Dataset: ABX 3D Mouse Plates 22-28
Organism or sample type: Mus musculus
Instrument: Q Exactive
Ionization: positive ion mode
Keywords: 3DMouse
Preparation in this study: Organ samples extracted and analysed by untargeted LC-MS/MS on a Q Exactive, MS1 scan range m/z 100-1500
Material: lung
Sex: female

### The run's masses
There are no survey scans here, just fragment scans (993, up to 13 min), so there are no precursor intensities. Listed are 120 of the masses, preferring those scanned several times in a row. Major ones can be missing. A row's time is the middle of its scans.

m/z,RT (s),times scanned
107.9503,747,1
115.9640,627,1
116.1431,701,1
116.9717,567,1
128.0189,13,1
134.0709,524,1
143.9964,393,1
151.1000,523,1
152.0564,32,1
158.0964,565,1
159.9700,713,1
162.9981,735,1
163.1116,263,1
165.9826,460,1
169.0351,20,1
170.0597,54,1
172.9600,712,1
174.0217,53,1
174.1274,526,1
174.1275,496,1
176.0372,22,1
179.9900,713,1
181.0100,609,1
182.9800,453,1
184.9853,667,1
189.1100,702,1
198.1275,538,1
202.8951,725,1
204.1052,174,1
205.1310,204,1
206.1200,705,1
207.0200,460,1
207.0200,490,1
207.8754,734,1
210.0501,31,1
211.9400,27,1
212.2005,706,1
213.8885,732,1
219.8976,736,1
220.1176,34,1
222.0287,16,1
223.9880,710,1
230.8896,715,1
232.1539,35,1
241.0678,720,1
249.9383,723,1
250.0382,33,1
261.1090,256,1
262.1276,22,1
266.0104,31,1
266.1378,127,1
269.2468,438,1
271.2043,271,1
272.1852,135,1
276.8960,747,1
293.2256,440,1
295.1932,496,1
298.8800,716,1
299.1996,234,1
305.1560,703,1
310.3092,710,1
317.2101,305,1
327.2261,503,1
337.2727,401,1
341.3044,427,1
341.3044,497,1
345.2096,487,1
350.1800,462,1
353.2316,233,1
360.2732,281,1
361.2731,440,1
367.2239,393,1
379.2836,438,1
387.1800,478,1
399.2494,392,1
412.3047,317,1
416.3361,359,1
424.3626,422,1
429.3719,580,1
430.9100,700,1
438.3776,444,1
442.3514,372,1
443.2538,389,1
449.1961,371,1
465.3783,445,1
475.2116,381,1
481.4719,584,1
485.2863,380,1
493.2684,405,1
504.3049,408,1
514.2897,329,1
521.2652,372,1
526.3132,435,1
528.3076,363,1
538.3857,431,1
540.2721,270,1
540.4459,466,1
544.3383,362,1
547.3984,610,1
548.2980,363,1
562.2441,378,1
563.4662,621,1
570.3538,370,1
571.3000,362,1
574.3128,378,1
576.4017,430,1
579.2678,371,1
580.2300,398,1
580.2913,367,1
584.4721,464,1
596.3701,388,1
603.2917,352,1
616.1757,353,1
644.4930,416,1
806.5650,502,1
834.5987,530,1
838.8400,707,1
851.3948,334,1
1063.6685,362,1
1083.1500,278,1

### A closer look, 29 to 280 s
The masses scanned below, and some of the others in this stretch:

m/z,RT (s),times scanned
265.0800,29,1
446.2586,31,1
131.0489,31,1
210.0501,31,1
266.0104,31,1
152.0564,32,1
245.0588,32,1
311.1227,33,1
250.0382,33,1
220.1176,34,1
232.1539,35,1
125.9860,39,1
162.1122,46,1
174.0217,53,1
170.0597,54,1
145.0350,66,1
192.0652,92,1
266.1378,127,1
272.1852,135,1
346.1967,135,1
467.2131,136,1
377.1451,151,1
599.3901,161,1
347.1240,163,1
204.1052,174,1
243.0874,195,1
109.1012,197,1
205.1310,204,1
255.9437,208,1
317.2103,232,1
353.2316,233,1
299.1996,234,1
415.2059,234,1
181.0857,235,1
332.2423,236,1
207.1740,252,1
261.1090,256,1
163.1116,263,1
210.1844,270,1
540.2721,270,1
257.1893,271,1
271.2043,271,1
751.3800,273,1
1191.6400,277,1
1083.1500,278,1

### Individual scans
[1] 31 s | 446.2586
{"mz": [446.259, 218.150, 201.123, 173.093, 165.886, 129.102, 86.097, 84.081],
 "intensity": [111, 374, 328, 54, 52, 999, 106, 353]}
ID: Likely formula C19H35N5O7 ([M+H]+, ion C19H36N5O7+).
Peak formulas, by exact mass:
446.259 = C19H36N5O7+ (precursor)
218.150 = C9H20N3O3+
201.123 = C9H17N2O3+
129.102 = C6H13N2O+
86.097 = C5H12N+
84.081 = C5H10N+

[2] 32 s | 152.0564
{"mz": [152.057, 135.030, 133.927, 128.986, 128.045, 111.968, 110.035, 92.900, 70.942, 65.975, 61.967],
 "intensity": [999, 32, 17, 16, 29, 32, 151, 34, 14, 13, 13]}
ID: The ion is C5H6N5O+.
Peak formulas, by exact mass:
152.057 = C5H6N5O+ (precursor)
135.030 = C5H3N4O+
110.035 = C4H4N3O+

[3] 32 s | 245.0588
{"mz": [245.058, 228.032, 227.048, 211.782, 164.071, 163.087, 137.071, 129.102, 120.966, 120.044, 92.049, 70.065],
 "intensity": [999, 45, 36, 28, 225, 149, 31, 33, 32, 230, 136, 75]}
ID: Likely formula C9H12N2O4S ([M+H]+, ion C9H13N2O4S+).
Peak formulas, by exact mass:
245.058 = C9H13N2O4S+ (precursor)
228.032 = C9H10NO4S+
227.048 = C9H11N2O3S+
164.071 = C9H10NO2+
163.087 = C9H11N2O+
137.071 = C7H9N2O+
129.102 = C6H13N2O+
120.044 = C7H6NO+
92.049 = C6H6N+
70.065 = C4H8N+

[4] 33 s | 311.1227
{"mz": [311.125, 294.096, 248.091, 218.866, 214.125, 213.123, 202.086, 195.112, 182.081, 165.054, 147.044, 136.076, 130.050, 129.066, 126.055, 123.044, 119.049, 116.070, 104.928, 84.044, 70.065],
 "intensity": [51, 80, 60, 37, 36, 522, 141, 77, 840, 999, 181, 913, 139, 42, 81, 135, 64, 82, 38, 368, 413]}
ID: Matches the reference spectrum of Glutamyltyrosine. Formula C14H18N2O6, ion [M+H]+, structure NC(CCC(=O)NC(Cc1ccc(O)cc1)C(=O)O)C(=O)O. Class: Carboxylic acids and derivatives.
Peak formulas, by exact mass:
311.125 = C14H19N2O6+ (precursor)
248.091 = C13H14NO4+
202.086 = C12H12NO2+
182.081 = C9H12NO3+ (piece *NC(Cc1ccc(O)cc1)C(=O)O)
165.054 = C9H9O3+ (piece *C(Cc1ccc(O)cc1)C(=O)O)
147.044 = C9H7O2+
136.076 = C8H10NO+ tyrosine immonium
130.050 = C5H8NO3+ (piece *C(=O)CCC(N)C(=O)O)
123.044 = C7H7O2+
119.049 = C8H7O+
84.044 = C4H6NO+

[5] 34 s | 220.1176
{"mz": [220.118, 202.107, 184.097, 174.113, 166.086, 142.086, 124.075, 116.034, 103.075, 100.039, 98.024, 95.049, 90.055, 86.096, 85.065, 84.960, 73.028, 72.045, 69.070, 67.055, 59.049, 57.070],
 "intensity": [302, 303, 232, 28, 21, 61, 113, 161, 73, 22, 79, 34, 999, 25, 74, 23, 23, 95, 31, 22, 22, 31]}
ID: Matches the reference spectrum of pantothenic acid. Formula C9H17NO5, ion [M+H]+, structure CC(C)(CO)C(O)C(=O)NCCC(=O)O. Compound class: Organooxygen compounds.
Peak formulas, by exact mass:
220.118 = C9H18NO5+ (precursor)
202.107 = C9H16NO4+
184.097 = C9H14NO3+
174.113 = C8H16NO3+
166.086 = C9H12NO2+
142.086 = C7H12NO2+
124.075 = C7H10NO+
116.034 = C4H6NO3+ (piece *C(=O)NCCC(=O)O)
103.075 = C5H11O2+ (piece *C(O)C(C)(C)CO)
100.039 = C4H6NO2+
98.024 = C4H4NO2+
95.049 = C6H7O+
90.055 = C3H8NO2+
86.096 = C5H12N+
85.065 = C5H9O+
73.028 = C3H5O2+
72.045 = C3H6NO+
69.070 = C5H9+
67.055 = C5H7+
59.049 = C3H7O+
57.070 = C4H9+

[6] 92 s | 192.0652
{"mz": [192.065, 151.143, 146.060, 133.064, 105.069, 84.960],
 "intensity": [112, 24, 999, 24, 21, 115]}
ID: Likely formula C10H9NO3 ([M+H]+, ion C10H10NO3+).
Peak formulas, by exact mass:
192.065 = C10H10NO3+ (precursor)
146.060 = C9H8NO+
Ranked candidates for C10H9NO3 [M+H]+:
5-hydroxyindole-3-acetic acid, O=C(O)Cc1c[nH]c2ccc(O)cc12, p=29%
other, p=71%

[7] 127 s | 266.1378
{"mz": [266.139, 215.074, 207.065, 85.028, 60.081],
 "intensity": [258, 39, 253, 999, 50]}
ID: The ion is C14H20NO4+.
Peak formulas, by exact mass:
266.139 = C14H20NO4+ (precursor)
207.065 = C11H11O4+
85.028 = C4H5O2+
60.081 = C3H10N+

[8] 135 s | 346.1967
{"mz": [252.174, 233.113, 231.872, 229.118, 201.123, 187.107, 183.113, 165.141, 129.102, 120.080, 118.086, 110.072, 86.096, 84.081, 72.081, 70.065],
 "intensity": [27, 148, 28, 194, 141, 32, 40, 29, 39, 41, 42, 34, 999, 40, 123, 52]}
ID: Likely formula C15H27N3O6 ([M+H]+, ion C15H28N3O6+). Likely class: Polypeptides.
Peak formulas, by exact mass:
233.113 = C9H17N2O5+
229.118 = C10H17N2O4+
201.123 = C9H17N2O3+
120.080 = C8H10N+
118.086 = C5H12NO2+
86.096 = C5H12N+
84.081 = C5H10N+
72.081 = C4H10N+
70.065 = C4H8N+
Ranked candidates for C15H27N3O6 [M+H]+:
Ile-Asp-Val, CCC(C)C(N)C(=O)NC(CC(=O)O)C(=O)NC(C(=O)O)C(C)C, p=48%
Leu-Asp-Val, CC(C)CC(N)C(=O)NC(CC(=O)O)C(=O)NC(C(=O)O)C(C)C, p=17%
other, p=35%

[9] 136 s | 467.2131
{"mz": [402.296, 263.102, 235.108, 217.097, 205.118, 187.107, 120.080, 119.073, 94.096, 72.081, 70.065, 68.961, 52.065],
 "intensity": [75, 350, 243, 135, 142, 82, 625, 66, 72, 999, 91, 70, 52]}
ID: Likely formula C21H30N4O8 ([M+H]+, ion C21H31N4O8+). Likely class: Polypeptides.
Peak formulas, by exact mass:
263.102 = C13H15N2O4+
235.108 = C12H15N2O3+
217.097 = C12H13N2O2+
205.118 = C8H17N2O4+
187.107 = C8H15N2O3+
120.080 = C8H10N+
72.081 = C4H10N+
70.065 = C4H8N+
Ranked candidates for C21H30N4O8 [M+H]+:
CC(C)C(NC(=O)C(CC(=O)O)NC(=O)C(N)Cc1ccccc1)C(=O)NC(CO)C(=O)O (in silico), p=15%
CC(C)C(NC(=O)C(Cc1ccccc1)NC(=O)C(N)CC(=O)O)C(=O)NC(CO)C(=O)O (in silico), p=5%
other, p=80%

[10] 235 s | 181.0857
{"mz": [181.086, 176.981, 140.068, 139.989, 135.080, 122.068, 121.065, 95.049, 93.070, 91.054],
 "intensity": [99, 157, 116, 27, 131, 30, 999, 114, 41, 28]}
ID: The ion is C10H13O3+.
Peak formulas, by exact mass:
181.086 = C10H13O3+ (precursor)
135.080 = C9H11O+
121.065 = C8H9O+
95.049 = C6H7O+
93.070 = C7H9+

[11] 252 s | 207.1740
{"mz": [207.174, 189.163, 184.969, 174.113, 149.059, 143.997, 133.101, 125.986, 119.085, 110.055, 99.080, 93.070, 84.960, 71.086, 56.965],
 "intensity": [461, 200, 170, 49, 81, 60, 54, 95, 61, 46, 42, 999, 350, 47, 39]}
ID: The ion is C14H23O+.
Peak formulas, by exact mass:
207.174 = C14H23O+ (precursor)
189.163 = C14H21+
133.101 = C10H13+
119.085 = C9H11+
99.080 = C6H11O+
93.070 = C7H9+
71.086 = C5H11+

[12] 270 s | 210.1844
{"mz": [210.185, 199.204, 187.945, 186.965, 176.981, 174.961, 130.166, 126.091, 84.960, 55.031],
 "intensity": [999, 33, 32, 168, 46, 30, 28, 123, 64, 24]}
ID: The ion is C13H24NO+. A better scan would help confirm this.

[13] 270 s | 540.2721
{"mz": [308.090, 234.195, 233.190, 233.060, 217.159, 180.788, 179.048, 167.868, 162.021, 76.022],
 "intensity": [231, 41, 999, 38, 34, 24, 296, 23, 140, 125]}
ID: Likely formula C26H41N3O7S ([M+H]+, ion C26H42N3O7S+). Likely class: Carboxylic acids and derivatives.
Peak formulas, by exact mass:
308.090 = C10H18N3O6S+
233.190 = C16H25O+
162.021 = C5H8NO3S+
76.022 = C2H6NS+

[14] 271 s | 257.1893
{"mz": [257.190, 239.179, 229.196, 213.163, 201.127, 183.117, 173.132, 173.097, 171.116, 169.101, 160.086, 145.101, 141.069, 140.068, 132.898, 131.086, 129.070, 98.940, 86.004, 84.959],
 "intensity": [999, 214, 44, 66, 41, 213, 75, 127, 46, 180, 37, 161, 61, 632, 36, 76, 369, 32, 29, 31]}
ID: The ion is C18H25O+.
Peak formulas, by exact mass:
257.190 = C18H25O+ (precursor)
239.179 = C18H23+
229.196 = C17H25+
213.163 = C16H21+
201.127 = C14H17O+
183.117 = C14H15+
173.132 = C13H17+
173.097 = C12H13O+
171.116 = C13H15+
169.101 = C13H13+
145.101 = C11H13+
131.086 = C10H11+
129.070 = C10H9+

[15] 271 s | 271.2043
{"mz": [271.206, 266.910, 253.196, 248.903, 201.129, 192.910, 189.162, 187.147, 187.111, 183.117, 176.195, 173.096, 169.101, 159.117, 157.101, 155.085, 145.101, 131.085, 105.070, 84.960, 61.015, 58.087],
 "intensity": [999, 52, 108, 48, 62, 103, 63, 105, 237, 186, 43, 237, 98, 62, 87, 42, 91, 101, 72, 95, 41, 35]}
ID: Ion formula probably C19H27O+. Possibly formed in the source.
Peak formulas, by exact mass:
271.206 = C19H27O+ (precursor)
253.196 = C19H25+
187.147 = C14H19+
187.111 = C13H15O+
183.117 = C14H15+
173.096 = C12H13O+
169.101 = C13H13+
159.117 = C12H15+
157.101 = C12H13+
155.085 = C12H11+
145.101 = C11H13+
131.085 = C10H11+
105.070 = C8H9+

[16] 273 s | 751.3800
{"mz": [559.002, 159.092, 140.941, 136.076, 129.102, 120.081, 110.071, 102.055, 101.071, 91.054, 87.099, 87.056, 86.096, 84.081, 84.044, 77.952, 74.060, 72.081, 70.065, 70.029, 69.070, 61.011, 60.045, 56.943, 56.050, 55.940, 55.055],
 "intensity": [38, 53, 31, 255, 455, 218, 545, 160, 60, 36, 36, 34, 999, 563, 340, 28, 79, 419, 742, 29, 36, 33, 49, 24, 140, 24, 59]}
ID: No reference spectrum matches. No confident formula. Small ions: 159.092 C10H11N2+, 136.076 C8H10NO+, 129.102 C6H13N2O+, 120.081 C8H10N+, 110.071 C5H8N3+, 102.055 C4H8NO2+, 101.071 C4H9N2O+, 86.096 C5H12N+, 84.081 C5H10N+, 84.044 C4H6NO+, 74.060 C3H8NO+, 72.081 C4H10N+, 70.065 C4H8N+, 56.050 C3H6N+, 55.055 C4H7+. Commonly read as 136.076 (tyrosine immonium), 120.081 (phenylalanine immonium), 110.071 (histidine immonium), though other structures fit.

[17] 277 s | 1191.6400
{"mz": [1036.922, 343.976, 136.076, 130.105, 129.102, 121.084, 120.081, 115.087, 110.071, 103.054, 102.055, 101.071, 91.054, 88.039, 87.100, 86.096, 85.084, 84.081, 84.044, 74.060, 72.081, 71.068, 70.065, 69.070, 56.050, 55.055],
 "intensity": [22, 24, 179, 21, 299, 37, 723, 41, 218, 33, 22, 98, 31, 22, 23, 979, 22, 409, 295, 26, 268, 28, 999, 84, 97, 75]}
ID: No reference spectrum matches. No confident formula. Small ions: 136.076 C8H10NO+, 129.102 C6H13N2O+, 120.081 C8H10N+, 110.071 C5H8N3+, 101.071 C4H9N2O+, 86.096 C5H12N+, 84.081 C5H10N+, 84.044 C4H6NO+, 72.081 C4H10N+, 70.065 C4H8N+, 69.070 C5H9+, 56.050 C3H6N+, 55.055 C4H7+. Commonly read as 136.076 (tyrosine immonium), 120.081 (phenylalanine immonium), 110.071 (histidine immonium), though other structures fit.

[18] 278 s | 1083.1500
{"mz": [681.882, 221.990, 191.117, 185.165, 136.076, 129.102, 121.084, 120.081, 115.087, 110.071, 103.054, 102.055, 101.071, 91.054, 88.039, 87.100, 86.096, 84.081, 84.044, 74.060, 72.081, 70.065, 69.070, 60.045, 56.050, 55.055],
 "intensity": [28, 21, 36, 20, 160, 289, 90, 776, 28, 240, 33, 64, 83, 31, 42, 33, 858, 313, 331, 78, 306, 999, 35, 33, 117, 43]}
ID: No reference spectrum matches. No confident formula. Small ions: 136.076 C8H10NO+, 129.102 C6H13N2O+, 120.081 C8H10N+, 110.071 C5H8N3+, 102.055 C4H8NO2+, 101.071 C4H9N2O+, 86.096 C5H12N+, 84.081 C5H10N+, 84.044 C4H6NO+, 74.060 C3H8NO+, 72.081 C4H10N+, 70.065 C4H8N+, 56.050 C3H6N+. Commonly read as 136.076 (tyrosine immonium), 120.081 (phenylalanine immonium), 110.071 (histidine immonium), though other structures fit.

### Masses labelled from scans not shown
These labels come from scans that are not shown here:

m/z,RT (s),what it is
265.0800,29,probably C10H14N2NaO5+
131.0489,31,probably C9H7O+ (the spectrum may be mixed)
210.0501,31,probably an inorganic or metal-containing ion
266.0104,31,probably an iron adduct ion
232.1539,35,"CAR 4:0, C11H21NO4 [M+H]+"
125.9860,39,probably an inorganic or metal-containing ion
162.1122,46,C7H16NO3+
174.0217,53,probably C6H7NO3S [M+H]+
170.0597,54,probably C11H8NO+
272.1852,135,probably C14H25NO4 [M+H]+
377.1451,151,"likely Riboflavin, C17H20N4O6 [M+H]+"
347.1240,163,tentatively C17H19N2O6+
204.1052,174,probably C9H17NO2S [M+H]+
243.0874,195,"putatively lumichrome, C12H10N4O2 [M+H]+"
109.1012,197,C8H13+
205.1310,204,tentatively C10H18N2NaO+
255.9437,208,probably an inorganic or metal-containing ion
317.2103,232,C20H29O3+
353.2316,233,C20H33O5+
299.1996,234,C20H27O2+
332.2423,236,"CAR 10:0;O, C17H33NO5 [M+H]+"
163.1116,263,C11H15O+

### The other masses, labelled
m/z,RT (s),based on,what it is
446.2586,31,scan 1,probably C19H35N5O7 [M+H]+
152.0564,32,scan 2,C5H6N5O+
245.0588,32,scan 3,probably C9H12N2O4S [M+H]+
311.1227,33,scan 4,"putatively Glutamyltyrosine, C14H18N2O6 [M+H]+"
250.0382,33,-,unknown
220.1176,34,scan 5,"putatively pantothenic acid, C9H17NO5 [M+H]+"
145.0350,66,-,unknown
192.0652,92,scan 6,probably C10H9NO3 [M+H]+
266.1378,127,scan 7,C14H20NO4+
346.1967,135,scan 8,probably C15H27N3O6 [M+H]+
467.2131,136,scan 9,probably C21H30N4O8 [M+H]+
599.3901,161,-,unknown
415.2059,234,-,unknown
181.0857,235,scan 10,C10H13O3+
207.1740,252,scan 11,C14H23O+
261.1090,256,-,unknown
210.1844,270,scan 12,probably C13H24NO+
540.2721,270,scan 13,probably C26H41N3O7S [M+H]+
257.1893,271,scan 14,C18H25O+
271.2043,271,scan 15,tentatively C19H27O+
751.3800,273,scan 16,unknown
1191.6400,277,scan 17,unknown
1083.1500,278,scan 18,unknown